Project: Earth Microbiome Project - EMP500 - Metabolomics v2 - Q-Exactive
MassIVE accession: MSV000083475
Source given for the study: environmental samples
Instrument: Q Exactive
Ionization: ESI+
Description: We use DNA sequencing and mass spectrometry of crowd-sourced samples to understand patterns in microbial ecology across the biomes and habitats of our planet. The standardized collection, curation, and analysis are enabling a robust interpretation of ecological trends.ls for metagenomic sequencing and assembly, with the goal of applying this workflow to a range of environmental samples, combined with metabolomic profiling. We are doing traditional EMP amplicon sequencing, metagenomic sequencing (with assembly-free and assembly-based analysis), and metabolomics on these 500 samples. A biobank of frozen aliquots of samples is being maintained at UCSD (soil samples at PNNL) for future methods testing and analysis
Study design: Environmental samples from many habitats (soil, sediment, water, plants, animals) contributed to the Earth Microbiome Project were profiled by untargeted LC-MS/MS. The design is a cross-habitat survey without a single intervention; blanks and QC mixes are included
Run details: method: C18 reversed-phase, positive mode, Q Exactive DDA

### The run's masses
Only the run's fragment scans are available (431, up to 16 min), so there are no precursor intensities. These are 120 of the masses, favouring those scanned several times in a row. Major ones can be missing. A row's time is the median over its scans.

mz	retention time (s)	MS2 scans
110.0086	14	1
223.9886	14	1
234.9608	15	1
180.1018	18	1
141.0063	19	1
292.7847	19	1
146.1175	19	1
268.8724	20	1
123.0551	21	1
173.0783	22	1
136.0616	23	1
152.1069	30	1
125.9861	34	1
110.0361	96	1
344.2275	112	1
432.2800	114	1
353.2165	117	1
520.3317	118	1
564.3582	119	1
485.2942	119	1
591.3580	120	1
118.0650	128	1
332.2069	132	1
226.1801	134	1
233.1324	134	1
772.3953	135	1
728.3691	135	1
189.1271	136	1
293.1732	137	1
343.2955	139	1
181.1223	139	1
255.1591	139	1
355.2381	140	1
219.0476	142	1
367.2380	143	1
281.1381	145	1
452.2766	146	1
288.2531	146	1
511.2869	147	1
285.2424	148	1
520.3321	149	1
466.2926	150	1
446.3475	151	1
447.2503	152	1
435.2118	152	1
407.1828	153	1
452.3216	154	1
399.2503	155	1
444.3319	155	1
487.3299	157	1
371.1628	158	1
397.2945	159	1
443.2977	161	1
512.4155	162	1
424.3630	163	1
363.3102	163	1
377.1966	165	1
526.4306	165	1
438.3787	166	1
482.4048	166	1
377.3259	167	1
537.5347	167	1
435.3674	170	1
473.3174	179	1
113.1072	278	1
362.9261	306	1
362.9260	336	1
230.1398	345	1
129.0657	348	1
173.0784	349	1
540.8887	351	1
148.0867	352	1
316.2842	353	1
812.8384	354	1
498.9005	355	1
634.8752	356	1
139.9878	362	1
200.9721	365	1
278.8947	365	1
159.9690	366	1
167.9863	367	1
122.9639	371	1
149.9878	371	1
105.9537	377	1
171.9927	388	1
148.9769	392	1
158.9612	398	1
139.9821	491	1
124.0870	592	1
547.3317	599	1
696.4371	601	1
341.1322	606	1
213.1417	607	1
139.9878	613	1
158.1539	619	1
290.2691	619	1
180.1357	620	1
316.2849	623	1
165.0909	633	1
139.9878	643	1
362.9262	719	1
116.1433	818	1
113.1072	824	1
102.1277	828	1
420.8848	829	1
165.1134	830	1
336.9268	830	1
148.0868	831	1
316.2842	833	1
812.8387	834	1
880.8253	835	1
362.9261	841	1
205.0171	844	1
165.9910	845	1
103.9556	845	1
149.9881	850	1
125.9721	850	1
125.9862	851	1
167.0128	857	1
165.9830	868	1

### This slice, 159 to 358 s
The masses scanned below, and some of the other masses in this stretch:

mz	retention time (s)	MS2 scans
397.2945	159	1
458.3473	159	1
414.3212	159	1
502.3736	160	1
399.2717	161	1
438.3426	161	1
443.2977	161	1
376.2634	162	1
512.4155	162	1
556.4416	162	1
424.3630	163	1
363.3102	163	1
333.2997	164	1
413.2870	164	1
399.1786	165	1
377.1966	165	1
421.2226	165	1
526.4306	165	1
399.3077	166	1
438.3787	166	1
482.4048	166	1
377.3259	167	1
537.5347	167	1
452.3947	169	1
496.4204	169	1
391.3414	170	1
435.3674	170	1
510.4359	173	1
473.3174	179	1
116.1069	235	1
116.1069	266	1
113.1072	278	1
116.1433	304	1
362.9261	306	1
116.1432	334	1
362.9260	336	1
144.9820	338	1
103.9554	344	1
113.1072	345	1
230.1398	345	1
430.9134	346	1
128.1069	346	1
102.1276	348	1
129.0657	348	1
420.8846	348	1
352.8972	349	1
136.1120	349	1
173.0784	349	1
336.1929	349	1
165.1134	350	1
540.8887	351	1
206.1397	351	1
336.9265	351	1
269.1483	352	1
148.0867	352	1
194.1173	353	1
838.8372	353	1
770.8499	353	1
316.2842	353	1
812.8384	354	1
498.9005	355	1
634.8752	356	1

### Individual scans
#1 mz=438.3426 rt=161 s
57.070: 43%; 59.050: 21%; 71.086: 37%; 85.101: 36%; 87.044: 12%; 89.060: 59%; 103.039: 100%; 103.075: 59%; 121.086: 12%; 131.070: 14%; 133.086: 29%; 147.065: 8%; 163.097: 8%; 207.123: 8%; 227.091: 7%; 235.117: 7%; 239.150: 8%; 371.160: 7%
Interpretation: Ion C22H48NO7+, likely [M+NH4]+ of C22H44O7; structure open. (p = 0.99).
Assigned peaks: 57.070 C4H9+; 59.050 C3H7O+; 71.086 C5H11+; 85.101 C6H13+; 87.044 C4H7O2+; 89.060 C4H9O2+; 103.039 C4H7O3+; 103.075 C5H11O2+; 121.086 C5H13O3+; 131.070 C6H11O3+; 133.086 C6H13O3+; 147.065 C6H11O4+; 163.097 C7H15O4+; 207.123 C9H19O5+; 235.117 C10H19O6+; 239.150 C10H23O6+

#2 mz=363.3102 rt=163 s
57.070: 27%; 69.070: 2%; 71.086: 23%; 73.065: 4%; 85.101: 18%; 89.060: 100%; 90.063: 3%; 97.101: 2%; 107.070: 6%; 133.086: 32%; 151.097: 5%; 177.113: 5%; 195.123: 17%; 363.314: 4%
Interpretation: [M+H]+, C20H42O5, CCCCCCCCCCCCOCCOCCOCCOCCO, 3,6,9,12-Tetraoxatetracosan-1-ol [level 2] The spectrum does not place double bonds or branches.
Assigned peaks: 57.070 C4H9+; 69.070 C5H9+; 71.086 C5H11+; 73.065 C4H9O+; 85.101 C6H13+; 97.101 C7H13+; 107.070 C4H11O3+; 151.097 C6H15O4+; 195.123 C8H19O5+; 363.314 precursor

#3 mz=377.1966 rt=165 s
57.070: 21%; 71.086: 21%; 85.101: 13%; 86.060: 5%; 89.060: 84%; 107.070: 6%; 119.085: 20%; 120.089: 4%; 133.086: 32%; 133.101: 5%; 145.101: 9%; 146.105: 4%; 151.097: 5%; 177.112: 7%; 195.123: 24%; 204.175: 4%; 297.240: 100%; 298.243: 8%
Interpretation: Ion C16H34NaO6S+, likely [M+Na]+ of C16H34O6S; structure open. (p = 0.95). Likely class: Organic sulfuric acids and derivatives.
Assigned peaks: 57.070 C4H9+; 71.086 C5H11+; 85.101 C6H13+; 89.060 C4H9O2+; 107.070 C4H11O3+; 119.085 C9H11+; 133.086 C6H13O3+; 133.101 C10H13+; 145.101 C11H13+; 151.097 C6H15O4+; 177.112 C8H17O4+; 195.123 C8H19O5+; 297.240 C16H34NaO3+
Possible structures for C16H34O6S [M+Na]+ (probability): 2-(2-dodecoxyethoxy)ethyl hydrogen sulfate, CCCCCCCCCCCCOCCOCCOS(=O)(=O)O (48%); something else (52%)

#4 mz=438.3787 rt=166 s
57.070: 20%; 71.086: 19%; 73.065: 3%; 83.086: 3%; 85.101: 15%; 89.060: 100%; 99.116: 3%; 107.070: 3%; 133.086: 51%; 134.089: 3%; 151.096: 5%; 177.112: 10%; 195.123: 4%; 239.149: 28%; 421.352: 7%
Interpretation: Ion C23H52NO6+, likely [M+NH4]+ of C23H48O6; structure open. (p = 0.98). Likely class: Organooxygen compounds.
Assigned peaks: 57.070 C4H9+; 71.086 C5H11+; 85.101 C6H13+; 151.096 C6H15O4+; 195.123 C8H19O5+; 239.149 C10H23O6+; 421.352 C23H49O6+

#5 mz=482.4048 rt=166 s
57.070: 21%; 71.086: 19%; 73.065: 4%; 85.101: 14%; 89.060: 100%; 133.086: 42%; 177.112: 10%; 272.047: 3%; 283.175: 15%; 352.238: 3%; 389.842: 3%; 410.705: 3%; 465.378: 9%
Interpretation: Ion C25H56NO7+, likely [M+NH4]+ of C25H52O7; structure open. (p = 0.98). Likely class: Organooxygen compounds.
Assigned peaks: 57.070 C4H9+; 71.086 C5H11+; 85.101 C6H13+; 283.175 C12H27O7+; 465.378 C25H53O7+

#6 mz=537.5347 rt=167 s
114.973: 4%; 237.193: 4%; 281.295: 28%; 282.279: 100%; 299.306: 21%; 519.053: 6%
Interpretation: Ion C34H69N2O2+, likely [M+H]+ of C34H68N2O2; structure open. (p = 0.98).
Assigned peaks: 281.295 C18H37N2+; 282.279 C18H36NO+; 299.306 C18H39N2O+
Possible structures for C34H68N2O2 [M+H]+ (probability): N-[2-(hexadecanoylamino)ethyl]hexadecanamide, CCCCCCCCCCCCCCCC(=O)NCCNC(=O)CCCCCCCCCCCCCCC (53%); 2-hexyl-N-[2-(2-hexyldecanoylamino)ethyl]decanamide, CCCCCCCCC(CCCCCC)C(=O)NCCNC(=O)C(CCCCCC)CCCCCCCC (4%); something else (43%)

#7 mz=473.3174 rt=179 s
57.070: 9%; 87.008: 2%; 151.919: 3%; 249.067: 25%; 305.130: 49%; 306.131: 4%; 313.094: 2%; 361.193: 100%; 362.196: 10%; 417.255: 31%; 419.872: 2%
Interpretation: Ion C29H46O3P+, likely [M+H]+ of C29H45O3P; structure open. (p = 0.93). Likely class: Benzene and substituted derivatives.
Assigned peaks: 57.070 C4H9+; 249.067 C13H14O3P+; 305.130 C17H22O3P+; 361.193 C21H30O3P+; 417.255 C25H38O3P+
Possible structures for C29H45O3P [M+H]+ (probability): CC(C)(C)c1ccc(OP(C)(=O)Oc2ccc(C(C)(C)C)cc2C(C)(C)C)c(C(C)(C)C)c1 (25%); bis(2,4-ditert-butylphenyl) methyl phosphite, COP(Oc1ccc(C(C)(C)C)cc1C(C)(C)C)Oc1ccc(C(C)(C)C)cc1C(C)(C)C (14%); Cc1cc(C(C)(C)C)c(OP(O)Oc2ccc(C(C)(C)C)cc2C(C)(C)C)c(C(C)(C)C)c1 (11%); something else (50%)

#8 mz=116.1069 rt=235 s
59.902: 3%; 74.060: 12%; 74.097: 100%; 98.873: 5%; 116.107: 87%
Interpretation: Ion formula C6H14NO+; adduct and structure open. (p = 1.00). Likely class: Carboxylic acids and derivatives.
Assigned peaks: 74.060 C3H8NO+; 74.097 C4H12N+; 116.107 precursor

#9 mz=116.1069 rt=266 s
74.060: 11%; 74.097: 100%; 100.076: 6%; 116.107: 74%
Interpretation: Ion formula C6H14NO+; adduct and structure open. (p = 1.00). Likely class: Carboxylic acids and derivatives.
Assigned peaks: 74.060 C3H8NO+; 74.097 C4H12N+; 100.076 C5H10NO+; 116.107 precursor

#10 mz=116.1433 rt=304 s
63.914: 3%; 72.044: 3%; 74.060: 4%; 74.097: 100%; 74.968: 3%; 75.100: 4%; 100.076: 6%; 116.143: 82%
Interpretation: Ion C7H18N+, likely [M+H]+ of C7H17N; structure open. (p = 0.96). Likely class: Organonitrogen compounds.
Assigned peaks: 74.097 C4H12N+; 116.143 precursor

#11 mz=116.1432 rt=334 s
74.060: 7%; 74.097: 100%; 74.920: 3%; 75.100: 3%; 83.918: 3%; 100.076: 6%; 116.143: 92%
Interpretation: Ion C7H18N+, likely [M+H]+ of C7H17N; structure open. (p = 0.96). Likely class: Organonitrogen compounds.
Assigned peaks: 74.097 C4H12N+; 116.143 precursor

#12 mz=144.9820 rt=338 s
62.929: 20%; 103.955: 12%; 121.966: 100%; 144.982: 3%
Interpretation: Likely inorganic or metal-containing ion. (p = 0.80)

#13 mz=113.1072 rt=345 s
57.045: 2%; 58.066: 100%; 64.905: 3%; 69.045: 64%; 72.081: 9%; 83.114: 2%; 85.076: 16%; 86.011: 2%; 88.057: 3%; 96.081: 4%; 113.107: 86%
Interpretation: Ion C6H13N2+, likely [M+H]+ of C6H12N2; structure open. (p = 0.81). Likely class: Organonitrogen compounds.
Assigned peaks: 58.066 C3H8N+; 69.045 C3H5N2+; 72.081 C4H10N+; 85.076 C4H9N2+; 113.107 precursor
Possible structures for C6H13N2 [M]+ (probability): cyanomethyl-ethyl-dimethylazanium, CC[N+](C)(C)CC#N (15%); something else (85%)

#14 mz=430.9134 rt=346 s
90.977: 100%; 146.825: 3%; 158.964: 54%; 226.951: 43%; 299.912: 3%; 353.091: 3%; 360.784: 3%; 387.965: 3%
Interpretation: Likely salt cluster ion. (p = 0.84)

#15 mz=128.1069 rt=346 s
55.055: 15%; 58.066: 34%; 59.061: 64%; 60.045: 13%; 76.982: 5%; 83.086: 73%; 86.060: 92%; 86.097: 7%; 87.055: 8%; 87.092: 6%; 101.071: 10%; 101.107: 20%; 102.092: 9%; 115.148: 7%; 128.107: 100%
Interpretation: Ion formula C7H14NO+; adduct and structure open. (p = 1.00).
Assigned peaks: 55.055 C4H7+; 58.066 C3H8N+; 60.045 C2H6NO+; 83.086 C6H11+; 86.060 C4H8NO+; 86.097 C5H12N+; 102.092 C5H12NO+; 128.107 precursor

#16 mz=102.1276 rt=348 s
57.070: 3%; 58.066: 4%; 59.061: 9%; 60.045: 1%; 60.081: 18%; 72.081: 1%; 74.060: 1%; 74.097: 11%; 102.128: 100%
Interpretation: Ion formula C6H16N+; adduct and structure open. (p = 1.00). Likely class: Organonitrogen compounds.
Assigned peaks: 57.070 C4H9+; 58.066 C3H8N+; 60.081 C3H10N+; 72.081 C4H10N+; 74.097 C4H12N+; 102.128 precursor

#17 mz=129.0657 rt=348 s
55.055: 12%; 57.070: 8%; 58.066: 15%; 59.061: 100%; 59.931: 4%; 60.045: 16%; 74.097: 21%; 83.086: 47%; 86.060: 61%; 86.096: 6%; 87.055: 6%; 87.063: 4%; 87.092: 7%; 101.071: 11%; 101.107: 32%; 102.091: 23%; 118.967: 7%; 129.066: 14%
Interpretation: Ion formula C5H9N2O2+; adduct and structure open. (p = 1.00).
Assigned peaks: 55.055 C4H7+; 57.070 C4H9+; 58.066 C3H8N+; 59.061 C2H7N2+; 60.045 C2H6NO+; 86.060 C4H8NO+; 87.055 C3H7N2O+; 101.071 C4H9N2O+; 129.066 precursor

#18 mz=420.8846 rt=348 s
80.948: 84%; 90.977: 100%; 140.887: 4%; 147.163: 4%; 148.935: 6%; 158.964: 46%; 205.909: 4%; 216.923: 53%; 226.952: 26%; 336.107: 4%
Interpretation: Likely inorganic or metal-containing ion. (p = 0.80)

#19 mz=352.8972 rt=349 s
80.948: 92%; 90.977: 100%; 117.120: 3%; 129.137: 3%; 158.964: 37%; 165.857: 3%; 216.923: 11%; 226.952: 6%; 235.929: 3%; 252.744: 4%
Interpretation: Likely inorganic or metal-containing ion. (p = 0.80)

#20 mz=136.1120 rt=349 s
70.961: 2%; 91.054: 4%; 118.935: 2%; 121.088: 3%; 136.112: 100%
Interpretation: Ion formula C9H14N+; adduct and structure open. (p = 1.00).
Assigned peaks: 91.054 C7H7+; 121.088 C8H11N+•; 136.112 precursor

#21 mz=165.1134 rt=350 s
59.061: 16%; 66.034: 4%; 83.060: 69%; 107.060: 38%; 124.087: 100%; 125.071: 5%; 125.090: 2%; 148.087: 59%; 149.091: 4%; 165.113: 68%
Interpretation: Ion formula C8H13N4+; adduct and structure open. (p = 1.00).
Assigned peaks: 59.061 C2H7N2+; 66.034 C4H4N+; 83.060 C4H7N2+; 107.060 C6H7N2+; 124.087 C6H10N3+; 148.087 C8H10N3+; 165.113 precursor

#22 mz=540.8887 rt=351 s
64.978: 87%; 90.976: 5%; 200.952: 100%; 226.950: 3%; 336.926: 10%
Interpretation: Likely inorganic or metal-containing ion. (p = 0.80)

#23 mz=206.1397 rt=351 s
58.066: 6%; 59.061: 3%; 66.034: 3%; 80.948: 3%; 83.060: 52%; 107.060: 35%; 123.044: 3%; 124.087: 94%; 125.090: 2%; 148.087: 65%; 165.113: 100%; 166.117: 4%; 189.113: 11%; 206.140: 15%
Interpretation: Ion formula C10H16N5+; adduct and structure open. (p = 1.00).
Assigned peaks: 58.066 C3H8N+; 83.060 C4H7N2+; 107.060 C6H7N2+; 124.087 C6H10N3+; 148.087 C8H10N3+; 165.113 C8H13N4+; 189.113 C10H13N4+; 206.140 precursor

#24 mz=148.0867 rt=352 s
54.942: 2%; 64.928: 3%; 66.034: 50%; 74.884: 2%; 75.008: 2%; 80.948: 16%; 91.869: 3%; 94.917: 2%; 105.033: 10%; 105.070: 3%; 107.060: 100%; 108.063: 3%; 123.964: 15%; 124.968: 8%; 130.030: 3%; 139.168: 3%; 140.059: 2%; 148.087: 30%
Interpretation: Ion formula C8H10N3+; adduct and structure open. (p = 1.00).
Assigned peaks: 66.034 C4H4N+; 107.060 C6H7N2+; 148.087 precursor

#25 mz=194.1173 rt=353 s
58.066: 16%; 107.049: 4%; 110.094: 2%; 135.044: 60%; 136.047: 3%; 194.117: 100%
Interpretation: [M]+ of C11H16NO2; a weak lead is (4-carboxyphenyl)methyl-trimethylazanium, C[N+](C)(C)Cc1ccc(C(=O)O)cc1 or something close to it. (p = 0.52).
Assigned peaks: 58.066 C3H8N+; 107.049 C7H7O+; 135.044 C8H7O2+; 194.117 precursor
Possible structures for C11H16NO2 [M]+ (probability): (4-carboxyphenyl)methyl-trimethylazanium, C[N+](C)(C)Cc1ccc(C(=O)O)cc1 (35%); (3-carboxyphenyl)methyl-trimethylazanium, C[N+](C)(C)Cc1cccc(C(=O)O)c1 (6%); something else (59%)

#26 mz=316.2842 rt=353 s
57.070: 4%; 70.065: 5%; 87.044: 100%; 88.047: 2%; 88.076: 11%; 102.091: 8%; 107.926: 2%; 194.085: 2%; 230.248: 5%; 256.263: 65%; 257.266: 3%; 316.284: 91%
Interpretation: [M+H]+ of C18H37NO3; a weak lead is 2-[dodecyl(2-hydroxyethyl)amino]ethyl acetate, CCCCCCCCCCCCN(CCO)CCOC(C)=O or something close to it. (p = 0.51).
Assigned peaks: 57.070 C4H9+; 70.065 C4H8N+; 87.044 C4H7O2+; 88.076 C4H10NO+; 102.091 C5H12NO+; 230.248 C14H32NO+; 256.263 C16H34NO+; 316.284 precursor
Possible structures for C18H37NO3 [M+H]+ (probability): 2-[dodecyl(2-hydroxyethyl)amino]ethyl acetate, CCCCCCCCCCCCN(CCO)CCOC(C)=O (35%); something else (65%)

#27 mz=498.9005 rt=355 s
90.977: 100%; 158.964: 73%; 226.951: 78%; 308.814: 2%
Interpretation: Likely salt cluster ion. (p = 0.96)

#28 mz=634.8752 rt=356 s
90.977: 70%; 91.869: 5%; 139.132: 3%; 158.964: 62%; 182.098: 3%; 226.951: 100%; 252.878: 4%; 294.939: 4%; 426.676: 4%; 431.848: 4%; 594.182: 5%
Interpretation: Likely salt cluster ion. (p = 0.80)

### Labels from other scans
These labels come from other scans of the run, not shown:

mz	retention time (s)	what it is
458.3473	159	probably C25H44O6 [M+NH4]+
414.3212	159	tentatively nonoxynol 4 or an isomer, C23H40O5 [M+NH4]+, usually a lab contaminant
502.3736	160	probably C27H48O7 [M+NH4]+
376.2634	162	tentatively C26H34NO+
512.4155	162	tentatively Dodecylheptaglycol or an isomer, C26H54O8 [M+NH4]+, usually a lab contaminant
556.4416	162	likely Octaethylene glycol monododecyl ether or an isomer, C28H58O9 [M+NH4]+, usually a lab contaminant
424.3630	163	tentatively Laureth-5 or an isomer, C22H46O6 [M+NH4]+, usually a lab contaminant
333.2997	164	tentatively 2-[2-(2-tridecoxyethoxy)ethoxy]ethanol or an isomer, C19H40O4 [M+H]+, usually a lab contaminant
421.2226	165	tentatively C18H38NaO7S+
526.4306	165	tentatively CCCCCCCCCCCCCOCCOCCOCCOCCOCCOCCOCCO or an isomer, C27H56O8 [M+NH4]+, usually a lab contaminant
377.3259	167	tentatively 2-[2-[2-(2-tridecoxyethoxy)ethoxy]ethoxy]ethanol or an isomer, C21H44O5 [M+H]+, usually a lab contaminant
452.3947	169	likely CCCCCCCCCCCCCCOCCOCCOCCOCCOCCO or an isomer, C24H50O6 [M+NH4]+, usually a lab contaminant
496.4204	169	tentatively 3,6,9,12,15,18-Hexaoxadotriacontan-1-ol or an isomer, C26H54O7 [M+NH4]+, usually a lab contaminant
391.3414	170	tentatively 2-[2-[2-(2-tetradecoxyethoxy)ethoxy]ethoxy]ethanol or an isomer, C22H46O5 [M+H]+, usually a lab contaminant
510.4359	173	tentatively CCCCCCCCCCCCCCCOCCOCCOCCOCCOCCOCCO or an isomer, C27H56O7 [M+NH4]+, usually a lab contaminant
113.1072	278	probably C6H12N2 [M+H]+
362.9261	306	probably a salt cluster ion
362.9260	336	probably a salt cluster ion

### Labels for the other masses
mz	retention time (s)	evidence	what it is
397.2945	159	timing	probably [M+H]+ of the molecule that gives 414.3212 (tentatively nonoxynol 4 or an isomer), usually a lab contaminant
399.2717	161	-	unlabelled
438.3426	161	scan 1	probably C22H44O7 [M+NH4]+
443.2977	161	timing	probably [M+Na]+ of the molecule that gives 438.3426 (C22H44O7)
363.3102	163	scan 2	putatively 3,6,9,12-Tetraoxatetracosan-1-ol or an isomer, C20H42O5 [M+H]+, usually a lab contaminant
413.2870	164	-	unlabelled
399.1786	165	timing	probably [M+2Na-H]+ of the molecule that gives 377.1966 (C16H34O6S)
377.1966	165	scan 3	probably C16H34O6S [M+Na]+
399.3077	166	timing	probably [M+Na]+ of the molecule that gives 377.3259 (C21H44O5), usually a lab contaminant
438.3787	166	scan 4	probably C23H48O6 [M+NH4]+
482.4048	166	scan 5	probably C25H52O7 [M+NH4]+
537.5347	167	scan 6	probably C34H68N2O2 [M+H]+
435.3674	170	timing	probably [M+H]+ of the molecule that gives 452.3947 (likely CCCCCCCCCCCCCCOCCOCCOCCOCCOCCO or an isomer), usually a lab contaminant
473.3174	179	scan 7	probably C29H45O3P [M+H]+
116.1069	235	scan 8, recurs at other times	C6H14NO+ (perhaps background, or a peak's tail)
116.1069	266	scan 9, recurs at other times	C6H14NO+ (perhaps background, or a peak's tail)
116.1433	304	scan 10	probably C7H17N [M+H]+
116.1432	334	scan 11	probably C7H17N [M+H]+
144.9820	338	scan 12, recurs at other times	probably an inorganic or metal-containing ion (perhaps background, or a peak's tail)
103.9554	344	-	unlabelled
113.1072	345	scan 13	probably C6H12N2 [M+H]+
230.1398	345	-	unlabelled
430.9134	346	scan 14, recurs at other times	probably a salt cluster ion (perhaps background, or a peak's tail)
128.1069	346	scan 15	C7H14NO+
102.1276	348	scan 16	C6H16N+
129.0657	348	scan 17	C5H9N2O2+
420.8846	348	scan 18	probably an inorganic or metal-containing ion
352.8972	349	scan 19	probably an inorganic or metal-containing ion
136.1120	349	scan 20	C9H14N+
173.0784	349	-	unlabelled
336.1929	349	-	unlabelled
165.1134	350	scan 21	C8H13N4+
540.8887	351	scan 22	probably an inorganic or metal-containing ion
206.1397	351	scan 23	C10H16N5+
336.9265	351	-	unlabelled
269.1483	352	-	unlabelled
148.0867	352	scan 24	C8H10N3+
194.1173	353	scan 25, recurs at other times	tentatively (4-carboxyphenyl)methyl-trimethylazanium or an isomer, C11H16NO2 [M]+, usually a lab contaminant (perhaps background, or a peak's tail)
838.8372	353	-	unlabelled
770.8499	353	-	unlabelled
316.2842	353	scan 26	tentatively 2-[dodecyl(2-hydroxyethyl)amino]ethyl acetate or an isomer, C18H37NO3 [M+H]+, usually a lab contaminant
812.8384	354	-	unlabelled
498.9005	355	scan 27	probably a salt cluster ion
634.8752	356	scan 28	probably a salt cluster ion

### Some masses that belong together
- At 159 s, 2 masses probably come from one molecule, tentatively nonoxynol 4 or an isomer (C23H40O5), usually a lab contaminant: 414.3212 [M+NH4]+ and 397.2945 [M+H]+.
- At 161 s, 2 masses probably come from one molecule, C22H44O7: 438.3426 [M+NH4]+ and 443.2977 [M+Na]+.
- At 165 s, 2 masses probably come from one molecule, C16H34O6S: 377.1966 [M+Na]+ and 399.1786 [M+2Na-H]+.
- At 167 s, 2 masses probably come from one molecule, tentatively 2-[2-[2-(2-tridecoxyethoxy)ethoxy]ethoxy]ethanol or an isomer (C21H44O5), usually a lab contaminant: 377.3259 [M+H]+ and 399.3077 [M+Na]+.
- At 169 s, 2 masses probably come from one molecule, likely CCCCCCCCCCCCCCOCCOCCOCCOCCOCCO or an isomer (C24H50O6), usually a lab contaminant: 452.3947 [M+NH4]+ and 435.3674 [M+H]+.